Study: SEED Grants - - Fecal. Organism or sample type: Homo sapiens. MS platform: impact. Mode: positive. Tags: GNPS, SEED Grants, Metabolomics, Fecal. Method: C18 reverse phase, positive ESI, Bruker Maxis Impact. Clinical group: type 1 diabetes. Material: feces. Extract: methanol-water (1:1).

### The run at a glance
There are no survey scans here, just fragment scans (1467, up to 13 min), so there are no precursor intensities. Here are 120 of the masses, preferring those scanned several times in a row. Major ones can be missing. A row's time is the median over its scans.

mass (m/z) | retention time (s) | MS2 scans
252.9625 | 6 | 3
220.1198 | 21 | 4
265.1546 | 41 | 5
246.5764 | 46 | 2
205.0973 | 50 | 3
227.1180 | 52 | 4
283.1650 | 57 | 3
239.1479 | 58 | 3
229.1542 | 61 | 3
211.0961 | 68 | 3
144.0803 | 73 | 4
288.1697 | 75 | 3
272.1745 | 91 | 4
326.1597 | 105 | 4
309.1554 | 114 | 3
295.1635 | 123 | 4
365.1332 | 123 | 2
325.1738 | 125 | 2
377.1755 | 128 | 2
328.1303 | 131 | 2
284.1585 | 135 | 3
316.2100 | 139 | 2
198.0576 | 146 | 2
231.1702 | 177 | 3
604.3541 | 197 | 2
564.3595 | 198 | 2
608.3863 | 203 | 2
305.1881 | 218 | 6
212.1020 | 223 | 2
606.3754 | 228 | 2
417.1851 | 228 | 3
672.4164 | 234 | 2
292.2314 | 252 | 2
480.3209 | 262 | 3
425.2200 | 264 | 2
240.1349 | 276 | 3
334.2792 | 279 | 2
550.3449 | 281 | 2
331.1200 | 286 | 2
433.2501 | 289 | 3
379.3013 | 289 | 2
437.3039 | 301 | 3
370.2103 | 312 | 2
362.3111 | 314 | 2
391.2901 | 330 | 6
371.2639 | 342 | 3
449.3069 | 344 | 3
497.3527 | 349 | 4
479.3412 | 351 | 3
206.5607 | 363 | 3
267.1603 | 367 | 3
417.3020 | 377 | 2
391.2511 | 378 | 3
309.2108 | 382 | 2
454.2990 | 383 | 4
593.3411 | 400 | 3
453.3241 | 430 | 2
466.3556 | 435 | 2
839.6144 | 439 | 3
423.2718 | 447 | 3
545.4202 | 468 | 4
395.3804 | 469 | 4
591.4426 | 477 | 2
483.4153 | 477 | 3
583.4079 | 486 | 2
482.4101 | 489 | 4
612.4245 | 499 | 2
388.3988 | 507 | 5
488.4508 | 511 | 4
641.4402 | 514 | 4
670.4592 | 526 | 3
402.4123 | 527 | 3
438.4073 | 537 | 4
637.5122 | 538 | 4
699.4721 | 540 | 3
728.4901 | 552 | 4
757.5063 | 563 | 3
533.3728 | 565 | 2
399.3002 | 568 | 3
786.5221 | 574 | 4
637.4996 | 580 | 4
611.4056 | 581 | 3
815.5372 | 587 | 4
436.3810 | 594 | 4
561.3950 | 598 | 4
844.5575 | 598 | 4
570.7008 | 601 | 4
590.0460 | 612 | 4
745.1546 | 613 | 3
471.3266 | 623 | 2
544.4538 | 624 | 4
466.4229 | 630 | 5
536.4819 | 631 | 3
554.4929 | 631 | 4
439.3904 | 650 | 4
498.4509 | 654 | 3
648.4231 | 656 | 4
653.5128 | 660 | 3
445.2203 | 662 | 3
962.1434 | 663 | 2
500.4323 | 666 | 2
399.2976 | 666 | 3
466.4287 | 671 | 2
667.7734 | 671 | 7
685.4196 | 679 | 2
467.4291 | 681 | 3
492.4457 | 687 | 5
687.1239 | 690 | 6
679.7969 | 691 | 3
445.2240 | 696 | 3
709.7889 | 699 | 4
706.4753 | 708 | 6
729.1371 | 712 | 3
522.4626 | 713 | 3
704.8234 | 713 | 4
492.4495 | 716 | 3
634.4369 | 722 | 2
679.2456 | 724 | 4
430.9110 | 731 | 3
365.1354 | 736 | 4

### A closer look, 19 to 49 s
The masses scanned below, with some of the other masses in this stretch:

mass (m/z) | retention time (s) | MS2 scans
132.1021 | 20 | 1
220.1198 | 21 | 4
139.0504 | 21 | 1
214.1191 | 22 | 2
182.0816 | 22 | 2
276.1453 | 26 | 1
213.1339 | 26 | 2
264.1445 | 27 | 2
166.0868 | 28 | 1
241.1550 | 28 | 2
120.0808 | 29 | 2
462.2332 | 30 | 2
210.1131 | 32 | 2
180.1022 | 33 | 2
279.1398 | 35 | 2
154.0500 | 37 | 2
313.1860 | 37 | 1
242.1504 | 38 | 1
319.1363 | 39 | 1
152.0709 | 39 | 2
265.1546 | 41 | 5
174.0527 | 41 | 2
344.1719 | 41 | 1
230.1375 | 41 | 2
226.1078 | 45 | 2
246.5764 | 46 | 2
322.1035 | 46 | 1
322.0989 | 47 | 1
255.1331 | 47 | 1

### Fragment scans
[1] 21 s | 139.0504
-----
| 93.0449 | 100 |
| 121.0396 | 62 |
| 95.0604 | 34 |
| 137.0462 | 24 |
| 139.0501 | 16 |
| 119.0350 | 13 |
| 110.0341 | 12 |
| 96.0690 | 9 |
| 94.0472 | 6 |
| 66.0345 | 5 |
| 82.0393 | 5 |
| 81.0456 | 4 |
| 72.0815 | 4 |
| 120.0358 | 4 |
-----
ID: C6H6N2O2, [M+H]+: Urocanic acid or an isomer (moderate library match). O=C(O)C=Cc1c[nH]cn1.
Peaks:
  121.0396: C6H5N2O+ loss of H2O
  95.0604: C5H7N2+ loss of CO2
  93.0449: C5H5N2+ loss of CH2O2
  66.0345: C4H4N+ loss of C2H3NO2

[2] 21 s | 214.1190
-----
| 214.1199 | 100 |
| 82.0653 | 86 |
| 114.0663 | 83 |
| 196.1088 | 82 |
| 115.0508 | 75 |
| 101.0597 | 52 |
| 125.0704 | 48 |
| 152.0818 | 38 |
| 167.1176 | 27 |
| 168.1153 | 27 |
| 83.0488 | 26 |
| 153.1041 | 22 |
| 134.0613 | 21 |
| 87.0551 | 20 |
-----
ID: Tentative composition C9H16N3O3+.
Peaks:
  214.1199: C9H16N3O3+ (precursor)
  196.1088: C9H14N3O2+ loss of H2O
  152.0818: C7H10N3O+ loss of C2H6O2
  134.0613: C8H8NO+
  125.0704: C6H9N2O+ loss of C3H7NO2
  115.0508: C4H7N2O2+ loss of C5H9NO
  114.0663: C4H8N3O+
  101.0597: C5H9O2+
  87.0551: C3H7N2O+
  83.0488: C5H7O+
  82.0653: C5H8N+

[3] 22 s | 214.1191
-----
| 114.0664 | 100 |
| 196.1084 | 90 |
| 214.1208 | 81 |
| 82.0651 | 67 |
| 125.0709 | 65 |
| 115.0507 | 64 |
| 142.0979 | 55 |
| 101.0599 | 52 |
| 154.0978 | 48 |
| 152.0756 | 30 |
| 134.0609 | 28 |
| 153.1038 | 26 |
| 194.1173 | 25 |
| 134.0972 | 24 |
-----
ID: Tentative composition C9H16N3O3+.
Peaks:
  214.1208: C9H16N3O3+ (precursor)
  196.1084: C9H14N3O2+ loss of H2O
  154.0978: C7H12N3O+ loss of C2H4O2
  153.1038: C8H13N2O+ loss of CH3NO2
  142.0979: C6H12N3O+ loss of C3H4O2
  134.0609: C8H8NO+
  125.0709: C6H9N2O+ loss of C3H7NO2
  115.0507: C4H7N2O2+ loss of C5H9NO
  114.0664: C4H8N3O+
  101.0599: C5H9O2+
  82.0651: C5H8N+

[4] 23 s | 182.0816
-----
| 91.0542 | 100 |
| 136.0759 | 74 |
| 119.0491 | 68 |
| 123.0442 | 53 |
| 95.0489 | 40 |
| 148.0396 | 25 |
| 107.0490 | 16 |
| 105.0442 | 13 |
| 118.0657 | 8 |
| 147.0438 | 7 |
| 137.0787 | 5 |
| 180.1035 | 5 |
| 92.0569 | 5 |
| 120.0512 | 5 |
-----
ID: Level 2: Tyrosine | C9H11NO3 | [M+H]+ | NC(Cc1ccc(O)cc1)C(=O)O Regioisomers cannot be ruled out by MS2. (Carboxylic acids and derivatives).
Peaks:
  147.0438: C9H7O2+ loss of H2O + NH3
  136.0759: C8H10NO+ tyrosine immonium
  123.0442: C7H7O2+ loss of C2H5NO
  119.0491: C8H7O+ loss of CH5NO2
  118.0657: C8H8N+ loss of CH2O2 + H2O
  107.0490: C7H7O+ hydroxybenzyl
  95.0489: C6H7O+ (piece *c1ccc(O)cc1)
  91.0542: C7H7+ benzyl/tropylium

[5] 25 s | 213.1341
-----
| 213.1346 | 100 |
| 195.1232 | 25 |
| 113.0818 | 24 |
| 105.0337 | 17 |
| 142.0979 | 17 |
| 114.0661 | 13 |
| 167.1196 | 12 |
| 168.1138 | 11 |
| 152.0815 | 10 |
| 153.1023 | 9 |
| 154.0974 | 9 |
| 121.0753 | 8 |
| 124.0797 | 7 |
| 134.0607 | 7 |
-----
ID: Formula only (level 4): C9H16N4O2, [M+H]+.
Peaks:
  213.1346: C9H17N4O2+ (precursor)
  195.1232: C9H15N4O+ loss of H2O
  168.1138: C8H14N3O+ loss of CH3NO
  154.0974: C7H12N3O+ loss of C2H5NO
  153.1023: C8H13N2O+ loss of CH4N2O
  152.0815: C7H10N3O+ loss of C2H7NO
  142.0979: C6H12N3O+ loss of C3H5NO
  134.0607: C8H8NO+
  121.0753: C7H9N2+ loss of C2H8N2O2
  114.0661: C4H8N3O+ loss of C5H9NO
  113.0818: C4H9N4+
  105.0337: C7H5O+

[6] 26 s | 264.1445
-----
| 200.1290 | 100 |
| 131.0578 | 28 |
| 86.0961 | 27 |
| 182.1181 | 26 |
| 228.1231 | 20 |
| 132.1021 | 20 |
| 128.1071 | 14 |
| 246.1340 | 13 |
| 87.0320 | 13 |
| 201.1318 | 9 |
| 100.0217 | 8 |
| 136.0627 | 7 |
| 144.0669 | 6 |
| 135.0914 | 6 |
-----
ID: Likely formula C11H21NO6 ([M+H]+, ion C11H22NO6+).
Chance of each structure for C11H21NO6 [M+H]+:
  19% CC(C)CC(NCC(=O)C(O)C(O)CO)C(=O)O
  16% CC(C)CC(NCC1(O)OCC(O)C1O)C(=O)O (in silico)
  65% not listed
Peaks:
  246.1340: C11H20NO5+ loss of H2O
  228.1231: C11H18NO4+ loss of 2 H2O
  200.1290: C10H18NO3+ loss of CH2O2 + H2O
  182.1181: C10H16NO2+
  144.0669: C6H10NO3+
  132.1021: C6H14NO2+
  128.1071: C7H14NO+
  86.0961: C5H12N+

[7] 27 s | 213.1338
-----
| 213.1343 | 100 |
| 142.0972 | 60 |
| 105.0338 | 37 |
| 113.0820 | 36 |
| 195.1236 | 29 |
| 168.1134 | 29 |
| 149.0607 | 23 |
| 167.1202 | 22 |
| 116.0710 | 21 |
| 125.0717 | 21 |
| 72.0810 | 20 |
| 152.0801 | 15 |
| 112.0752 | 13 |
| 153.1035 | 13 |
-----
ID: Losses from the precursor: H2O to 195.1236, CH3NO to 168.1134. Candidate ion formulas, none certain: C9H17N4O2+ 0.90. Under C9H17N4O2+: assigned product ions: 195.1236 C9H15N4O+, 168.1134 C8H14N3O+, 153.1035 C8H13N2O+, 152.0801 C7H10N3O+, 142.0972 C6H12N3O+, 125.0717 C6H9N2O+, 116.0710 C5H10NO2+, 113.0820 C4H9N4+, 112.0752 C6H10NO+, 105.0338 C7H5O+, 72.0810 C4H10N+. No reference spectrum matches.

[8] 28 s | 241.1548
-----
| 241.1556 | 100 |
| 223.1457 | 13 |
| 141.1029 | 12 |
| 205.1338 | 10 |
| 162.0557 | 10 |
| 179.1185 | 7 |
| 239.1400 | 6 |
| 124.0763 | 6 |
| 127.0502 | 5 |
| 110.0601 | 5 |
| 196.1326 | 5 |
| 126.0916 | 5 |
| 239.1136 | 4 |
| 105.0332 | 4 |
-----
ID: Tentative composition C12H21N2O3+.
Peaks:
  241.1556: C12H21N2O3+ (precursor)
  223.1457: C12H19N2O2+ loss of H2O
  205.1338: C12H17N2O+ loss of 2 H2O
  196.1326: C11H18NO2+ loss of CH3NO
  179.1185: C10H15N2O+ loss of C2H6O2
  141.1029: C7H13N2O+
  127.0502: C5H7N2O2+
  126.0916: C7H12NO+
  124.0763: C7H10NO+
  110.0601: C6H8NO+
  105.0332: C7H5O+

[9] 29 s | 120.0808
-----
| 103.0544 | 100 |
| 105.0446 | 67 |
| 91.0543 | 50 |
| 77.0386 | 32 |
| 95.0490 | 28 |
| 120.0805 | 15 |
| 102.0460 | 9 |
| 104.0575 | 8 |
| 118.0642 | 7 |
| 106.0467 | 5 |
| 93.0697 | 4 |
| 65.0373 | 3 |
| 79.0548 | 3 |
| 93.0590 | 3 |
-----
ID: Ion formula C8H10N+; adduct and structure open. Possibly formed in the source.
Peaks:
  120.0805: C8H10N+ (precursor)
  103.0544: C8H7+ loss of NH3
  91.0543: C7H7+ loss of CH3N
  77.0386: C6H5+ loss of C2H5N

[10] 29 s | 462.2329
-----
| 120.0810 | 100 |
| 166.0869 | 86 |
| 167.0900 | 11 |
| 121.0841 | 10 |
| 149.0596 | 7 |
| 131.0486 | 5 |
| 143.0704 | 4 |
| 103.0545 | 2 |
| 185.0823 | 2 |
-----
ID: Candidate ion formulas, none certain: C21H36NO10+ 0.39. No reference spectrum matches.

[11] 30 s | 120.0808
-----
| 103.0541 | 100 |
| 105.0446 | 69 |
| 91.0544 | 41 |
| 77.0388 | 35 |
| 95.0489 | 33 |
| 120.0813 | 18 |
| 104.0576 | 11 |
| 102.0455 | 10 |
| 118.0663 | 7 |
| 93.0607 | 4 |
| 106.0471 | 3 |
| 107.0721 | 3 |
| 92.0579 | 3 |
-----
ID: Ion formula C8H10N+; adduct and structure open. Possibly formed in the source.
Peaks:
  120.0813: C8H10N+ (precursor)
  103.0541: C8H7+ loss of NH3
  91.0544: C7H7+ loss of CH3N
  77.0388: C6H5+ loss of C2H5N

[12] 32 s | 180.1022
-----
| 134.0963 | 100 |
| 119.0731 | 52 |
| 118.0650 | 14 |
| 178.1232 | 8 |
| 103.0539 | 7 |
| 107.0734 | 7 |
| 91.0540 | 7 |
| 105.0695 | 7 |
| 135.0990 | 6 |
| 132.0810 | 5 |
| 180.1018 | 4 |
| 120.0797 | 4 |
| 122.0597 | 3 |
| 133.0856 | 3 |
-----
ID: Likely formula C10H13NO2 ([M+H]+, ion C10H14NO2+).
Chance of each structure for C10H13NO2 [M+H]+:
  46% N-Methylphenylalanine, CNC(Cc1ccccc1)C(=O)O
  54% not listed
Peaks:
  180.1018: C10H14NO2+ (precursor)
  134.0963: C9H12N+ loss of CH2O2
  132.0810: C9H10N+ loss of CH4O2
  120.0797: C8H10N+ loss of C2H4O2
  118.0650: C8H8N+ loss of C2H6O2
  105.0695: C8H9+ loss of C2H5NO2
  103.0539: C8H7+ loss of C2H7NO2
  91.0540: C7H7+ loss of C3H7NO2

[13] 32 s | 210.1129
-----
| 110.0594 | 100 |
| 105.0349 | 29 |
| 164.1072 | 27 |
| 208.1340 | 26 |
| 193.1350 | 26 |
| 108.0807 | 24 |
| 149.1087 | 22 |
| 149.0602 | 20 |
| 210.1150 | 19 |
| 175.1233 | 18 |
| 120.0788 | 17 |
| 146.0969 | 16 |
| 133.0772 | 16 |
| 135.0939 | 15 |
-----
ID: Ion formula C11H16NO3+; adduct and structure open.
Chance of each structure for C11H15NO3 [M+H]+:
  25% p-Lactophenetide, CCOc1ccc(NC(=O)C(C)O)cc1
  3% Tetrahydroindol 1, CC1c2c(c(C=O)cn2C)C(O)CC1O
  72% not listed
Peaks:
  164.1072: C10H14NO+ loss of CH2O2
  149.0602: C9H9O2+ loss of C2H7NO
  146.0969: C10H12N+ loss of CH2O2 + H2O
  110.0594: C6H8NO+
  108.0807: C7H10N+
  105.0349: C7H5O+

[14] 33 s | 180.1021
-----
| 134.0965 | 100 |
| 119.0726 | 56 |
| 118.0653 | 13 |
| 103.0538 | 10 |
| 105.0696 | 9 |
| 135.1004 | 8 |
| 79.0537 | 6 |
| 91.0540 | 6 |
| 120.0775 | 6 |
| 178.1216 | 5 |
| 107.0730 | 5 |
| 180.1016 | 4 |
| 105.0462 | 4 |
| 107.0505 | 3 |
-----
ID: Likely formula C10H13NO2 ([M+H]+, ion C10H14NO2+).
Chance of each structure for C10H13NO2 [M+H]+:
  46% N-Methylphenylalanine, CNC(Cc1ccccc1)C(=O)O
  54% not listed
Peaks:
  180.1016: C10H14NO2+ (precursor)
  134.0965: C9H12N+ loss of CH2O2
  118.0653: C8H8N+ loss of C2H6O2
  105.0696: C8H9+ loss of C2H5NO2
  103.0538: C8H7+ loss of C2H7NO2
  91.0540: C7H7+ loss of C3H7NO2
  79.0537: C6H7+

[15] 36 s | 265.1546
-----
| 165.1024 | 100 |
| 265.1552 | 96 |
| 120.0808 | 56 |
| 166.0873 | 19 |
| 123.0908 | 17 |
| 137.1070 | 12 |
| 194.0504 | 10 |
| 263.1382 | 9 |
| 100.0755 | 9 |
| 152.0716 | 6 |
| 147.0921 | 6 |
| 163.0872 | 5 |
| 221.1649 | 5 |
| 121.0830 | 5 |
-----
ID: Tentative composition C14H21N2O3+.
Peaks:
  265.1552: C14H21N2O3+ (precursor)
  221.1649: C13H21N2O+ loss of CO2
  166.0873: C9H12NO2+ loss of C5H9NO
  165.1024: C9H13N2O+
  163.0872: C9H11N2O+
  152.0716: C8H10NO2+
  147.0921: C9H11N2+
  137.1070: C8H13N2+
  123.0908: C7H11N2+
  120.0808: C8H10N+
  100.0755: C5H10NO+

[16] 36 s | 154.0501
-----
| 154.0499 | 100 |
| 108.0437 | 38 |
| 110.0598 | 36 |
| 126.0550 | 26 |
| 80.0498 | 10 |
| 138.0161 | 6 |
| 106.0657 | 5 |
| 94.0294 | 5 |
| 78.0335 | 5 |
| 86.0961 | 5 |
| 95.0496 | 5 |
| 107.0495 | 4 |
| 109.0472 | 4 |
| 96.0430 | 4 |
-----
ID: Likely formula C7H7NO3 ([M+H]+, ion C7H8NO3+). Class: Pyridines and derivatives.
Chance of each structure for C7H7NO3 [M+H]+:
  18% 1-Methyl-6-oxo-1,6-dihydropyridine-3-carboxylic acid, Cn1cc(C(=O)O)ccc1=O
  82% not listed
Peaks:
  154.0499: C7H8NO3+ (precursor)
  126.0550: C6H8NO2+ loss of CO
  110.0598: C6H8NO+ loss of CO2
  108.0437: C6H6NO+ loss of CH2O2
  96.0430: C5H6NO+ loss of C2H2O2
  95.0496: C6H7O+ loss of CHNO2
  94.0294: C5H4NO+ loss of C2H4O2
  80.0498: C5H6N+ loss of C2H2O3
  78.0335: C5H4N+ loss of C2H4O3

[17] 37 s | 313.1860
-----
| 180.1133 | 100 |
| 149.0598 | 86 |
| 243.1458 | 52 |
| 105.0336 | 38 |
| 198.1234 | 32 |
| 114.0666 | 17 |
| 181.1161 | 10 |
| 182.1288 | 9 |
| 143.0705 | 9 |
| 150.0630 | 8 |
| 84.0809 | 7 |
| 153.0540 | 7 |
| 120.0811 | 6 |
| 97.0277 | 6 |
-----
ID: Low-mass fragments fit 120.0811 C8H10N+, 84.0809 C5H10N+. Candidate ion formulas, none certain: C14H25N4O4+ 0.16. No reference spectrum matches.

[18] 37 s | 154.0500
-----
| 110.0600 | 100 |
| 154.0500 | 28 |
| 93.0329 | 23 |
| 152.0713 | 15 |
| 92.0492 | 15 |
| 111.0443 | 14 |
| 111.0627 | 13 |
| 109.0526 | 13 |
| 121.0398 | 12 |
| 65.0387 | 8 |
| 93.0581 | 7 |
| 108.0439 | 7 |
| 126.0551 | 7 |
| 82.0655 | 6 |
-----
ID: Likely formula C7H7NO3 ([M+H]+, ion C7H8NO3+).
Chance of each structure for C7H7NO3 [M+H]+:
  22% (4-aminophenyl) hydrogen carbonate, Nc1ccc(OC(=O)O)cc1
  9% 3-amino-5-hydroxybenzoic acid, Nc1cc(O)cc(C(=O)O)c1
  69% not listed
Peaks:
  154.0500: C7H8NO3+ (precursor)
  126.0551: C6H8NO2+ loss of CO
  111.0443: C6H7O2+ loss of HNCO
  110.0600: C6H8NO+ loss of CO2
  108.0439: C6H6NO+ loss of CH2O2
  93.0329: C6H5O+ loss of CH3NO2
  92.0492: C6H6N+ loss of CH2O3
  82.0655: C5H8N+ loss of C2O3
  65.0387: C5H5+ loss of C2H3NO3

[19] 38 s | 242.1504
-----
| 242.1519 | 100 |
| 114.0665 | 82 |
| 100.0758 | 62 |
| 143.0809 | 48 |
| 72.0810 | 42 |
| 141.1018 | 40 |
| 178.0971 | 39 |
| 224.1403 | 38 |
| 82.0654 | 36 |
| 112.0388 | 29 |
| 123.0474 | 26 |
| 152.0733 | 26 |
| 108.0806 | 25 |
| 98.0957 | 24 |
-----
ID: Level 4: C11H19N3O3 | [M+H]+.
Peaks:
  242.1519: C11H20N3O3+ (precursor)
  224.1403: C11H18N3O2+ loss of H2O
  178.0971: C9H12N3O+
  143.0809: C6H11N2O2+ loss of C5H9NO
  141.1018: C7H13N2O+
  114.0665: C4H8N3O+
  112.0388: C5H6NO2+
  108.0806: C7H10N+
  100.0758: C5H10NO+
  98.0957: C6H12N+
  82.0654: C5H8N+
  72.0810: C4H10N+

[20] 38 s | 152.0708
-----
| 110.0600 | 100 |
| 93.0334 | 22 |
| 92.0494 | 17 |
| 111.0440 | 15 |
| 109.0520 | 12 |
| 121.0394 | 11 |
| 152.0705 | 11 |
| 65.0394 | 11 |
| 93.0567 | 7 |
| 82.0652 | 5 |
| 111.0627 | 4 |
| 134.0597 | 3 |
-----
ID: Ion formula C8H10NO2+; adduct and structure open.
Peaks:
  152.0705: C8H10NO2+ (precursor)
  111.0440: C6H7O2+ loss of C2H3N
  110.0600: C6H8NO+ loss of C2H2O
  93.0334: C6H5O+ loss of C2H5NO
  92.0494: C6H6N+ loss of C2H4O2
  82.0652: C5H8N+ loss of C3H2O2
  65.0394: C5H5+ loss of C3H5NO2

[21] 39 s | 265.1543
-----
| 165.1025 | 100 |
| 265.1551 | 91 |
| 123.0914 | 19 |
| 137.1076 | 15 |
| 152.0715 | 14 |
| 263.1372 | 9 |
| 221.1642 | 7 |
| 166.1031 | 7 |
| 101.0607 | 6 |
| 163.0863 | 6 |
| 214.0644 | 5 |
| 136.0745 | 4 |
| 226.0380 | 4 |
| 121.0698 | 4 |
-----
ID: Tentative composition C14H21N2O3+. This scan alone may not settle the call.
Peaks:
  265.1551: C14H21N2O3+ (precursor)
  221.1642: C13H21N2O+ loss of CO2
  165.1025: C9H13N2O+
  163.0863: C9H11N2O+
  152.0715: C8H10NO2+
  137.1076: C8H13N2+
  136.0745: C8H10NO+
  123.0914: C7H11N2+
  101.0607: C5H9O2+

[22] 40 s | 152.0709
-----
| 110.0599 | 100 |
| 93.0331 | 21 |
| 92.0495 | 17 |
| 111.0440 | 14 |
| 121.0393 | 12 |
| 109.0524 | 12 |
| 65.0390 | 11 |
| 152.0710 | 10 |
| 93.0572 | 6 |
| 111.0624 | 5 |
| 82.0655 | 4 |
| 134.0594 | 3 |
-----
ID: Ion formula C8H10NO2+; adduct and structure open.
Peaks:
  152.0710: C8H10NO2+ (precursor)
  111.0440: C6H7O2+ loss of C2H3N
  110.0599: C6H8NO+ loss of C2H2O
  93.0331: C6H5O+ loss of C2H5NO
  92.0495: C6H6N+ loss of C2H4O2
  65.0390: C5H5+ loss of C3H5NO2

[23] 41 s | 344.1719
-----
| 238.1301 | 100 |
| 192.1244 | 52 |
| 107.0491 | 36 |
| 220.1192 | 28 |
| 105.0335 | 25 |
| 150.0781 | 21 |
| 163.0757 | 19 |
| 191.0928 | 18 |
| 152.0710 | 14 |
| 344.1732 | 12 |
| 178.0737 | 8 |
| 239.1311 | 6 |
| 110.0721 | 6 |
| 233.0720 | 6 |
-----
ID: No confident formula. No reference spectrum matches.

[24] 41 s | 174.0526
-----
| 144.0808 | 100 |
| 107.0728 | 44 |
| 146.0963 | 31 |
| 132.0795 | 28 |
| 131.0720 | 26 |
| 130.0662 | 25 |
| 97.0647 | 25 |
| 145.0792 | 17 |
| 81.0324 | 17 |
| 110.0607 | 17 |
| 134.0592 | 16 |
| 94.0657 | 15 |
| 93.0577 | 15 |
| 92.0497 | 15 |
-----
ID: Ion formula C8H9NNaO2+; adduct and structure open. This ion alone may not settle the call.

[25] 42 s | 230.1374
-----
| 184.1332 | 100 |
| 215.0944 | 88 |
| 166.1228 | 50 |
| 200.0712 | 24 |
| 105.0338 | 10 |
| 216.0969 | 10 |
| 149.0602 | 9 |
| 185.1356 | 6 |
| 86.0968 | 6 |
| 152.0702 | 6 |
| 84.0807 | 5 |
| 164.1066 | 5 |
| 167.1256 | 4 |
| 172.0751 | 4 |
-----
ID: Likely formula C11H19NO4 ([M+H]+, ion C11H20NO4+). Class: Carboxylic acids and derivatives. This scan alone may not settle the call.
Peaks:
  184.1332: C10H18NO2+ loss of CH2O2
  166.1228: C10H16NO+ loss of CH2O2 + H2O
  164.1066: C10H14NO+
  152.0702: C8H10NO2+
  149.0602: C9H9O2+
  105.0338: C7H5O+
  86.0968: C5H12N+
  84.0807: C5H10N+

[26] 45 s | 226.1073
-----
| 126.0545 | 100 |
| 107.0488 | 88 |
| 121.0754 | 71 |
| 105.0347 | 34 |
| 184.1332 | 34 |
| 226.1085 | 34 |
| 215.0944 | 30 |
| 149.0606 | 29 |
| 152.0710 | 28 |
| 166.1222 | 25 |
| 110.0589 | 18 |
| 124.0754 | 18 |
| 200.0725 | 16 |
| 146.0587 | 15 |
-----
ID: Likely formula C11H15NO4 ([M+H]+, ion C11H16NO4+). This scan alone may not settle the call.
Peaks:
  226.1085: C11H16NO4+ (precursor)
  152.0710: C8H10NO2+ loss of C3H6O2
  149.0606: C9H9O2+ loss of C2H7NO2
  146.0587: C9H8NO+
  126.0545: C6H8NO2+
  124.0754: C7H10NO+
  110.0589: C6H8NO+
  107.0488: C7H7O+
  105.0347: C7H5O+

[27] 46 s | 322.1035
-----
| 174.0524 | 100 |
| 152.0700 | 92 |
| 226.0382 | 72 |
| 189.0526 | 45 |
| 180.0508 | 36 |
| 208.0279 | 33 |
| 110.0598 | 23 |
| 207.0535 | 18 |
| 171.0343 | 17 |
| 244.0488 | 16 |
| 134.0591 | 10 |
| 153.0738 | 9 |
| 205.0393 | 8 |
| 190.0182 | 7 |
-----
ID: Candidate ion formulas, none certain: C14H16N3O6+ 0.56. The first would be C14H15N3O6 as [M+H]+. Under C14H16N3O6+: fragments: 207.0535 C13H7N2O+, 180.0508 C5H10NO6+, 152.0700 C8H10NO2+, 134.0591 C8H8NO+, 110.0598 C6H8NO+. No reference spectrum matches.

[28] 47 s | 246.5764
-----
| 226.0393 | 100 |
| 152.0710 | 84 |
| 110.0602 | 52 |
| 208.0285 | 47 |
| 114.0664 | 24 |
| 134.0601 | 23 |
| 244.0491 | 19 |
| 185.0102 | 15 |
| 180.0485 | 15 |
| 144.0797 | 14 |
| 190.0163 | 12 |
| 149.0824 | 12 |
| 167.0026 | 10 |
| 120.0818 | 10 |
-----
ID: No confident formula. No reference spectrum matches.

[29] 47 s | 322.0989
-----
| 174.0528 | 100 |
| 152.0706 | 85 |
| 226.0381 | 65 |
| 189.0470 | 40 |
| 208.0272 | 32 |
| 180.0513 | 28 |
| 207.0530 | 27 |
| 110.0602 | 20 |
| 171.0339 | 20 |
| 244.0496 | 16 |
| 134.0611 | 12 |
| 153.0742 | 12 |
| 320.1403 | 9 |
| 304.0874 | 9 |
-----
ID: Losses from the precursor: C6H6 to 244.0496. Candidate ion formulas, none certain: C12H20NO7S+ 0.11. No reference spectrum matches.

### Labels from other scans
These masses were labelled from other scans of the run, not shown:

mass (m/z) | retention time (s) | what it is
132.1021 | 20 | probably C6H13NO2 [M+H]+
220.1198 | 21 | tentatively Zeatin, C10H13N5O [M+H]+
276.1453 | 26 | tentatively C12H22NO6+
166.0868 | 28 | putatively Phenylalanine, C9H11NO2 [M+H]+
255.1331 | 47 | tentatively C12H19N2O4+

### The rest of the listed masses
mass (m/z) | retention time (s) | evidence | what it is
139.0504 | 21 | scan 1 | tentatively Urocanic acid or an isomer, C6H6N2O2 [M+H]+
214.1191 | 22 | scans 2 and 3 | tentatively C9H16N3O3+
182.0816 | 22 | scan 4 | putatively Tyrosine, C9H11NO3 [M+H]+
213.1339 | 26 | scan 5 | probably C9H16N4O2 [M+H]+
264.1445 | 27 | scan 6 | probably C11H21NO6 [M+H]+
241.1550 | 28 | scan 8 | tentatively C12H21N2O3+
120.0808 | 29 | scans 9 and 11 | C8H10N+
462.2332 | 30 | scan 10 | not assigned
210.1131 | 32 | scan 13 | C11H16NO3+
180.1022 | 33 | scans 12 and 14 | probably C10H13NO2 [M+H]+
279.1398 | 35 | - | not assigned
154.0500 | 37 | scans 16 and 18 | probably C7H7NO3 [M+H]+
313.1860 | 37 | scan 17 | not assigned
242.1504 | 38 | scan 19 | probably C11H19N3O3 [M+H]+
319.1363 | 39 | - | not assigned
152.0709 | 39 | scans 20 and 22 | C8H10NO2+
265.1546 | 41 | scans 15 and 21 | tentatively C14H21N2O3+
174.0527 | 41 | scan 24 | probably C8H9NNaO2+
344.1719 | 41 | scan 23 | not assigned
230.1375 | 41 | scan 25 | probably C11H19NO4 [M+H]+
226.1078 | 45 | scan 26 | probably C11H15NO4 [M+H]+
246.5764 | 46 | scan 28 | not assigned
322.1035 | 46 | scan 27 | not assigned
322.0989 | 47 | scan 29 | not assigned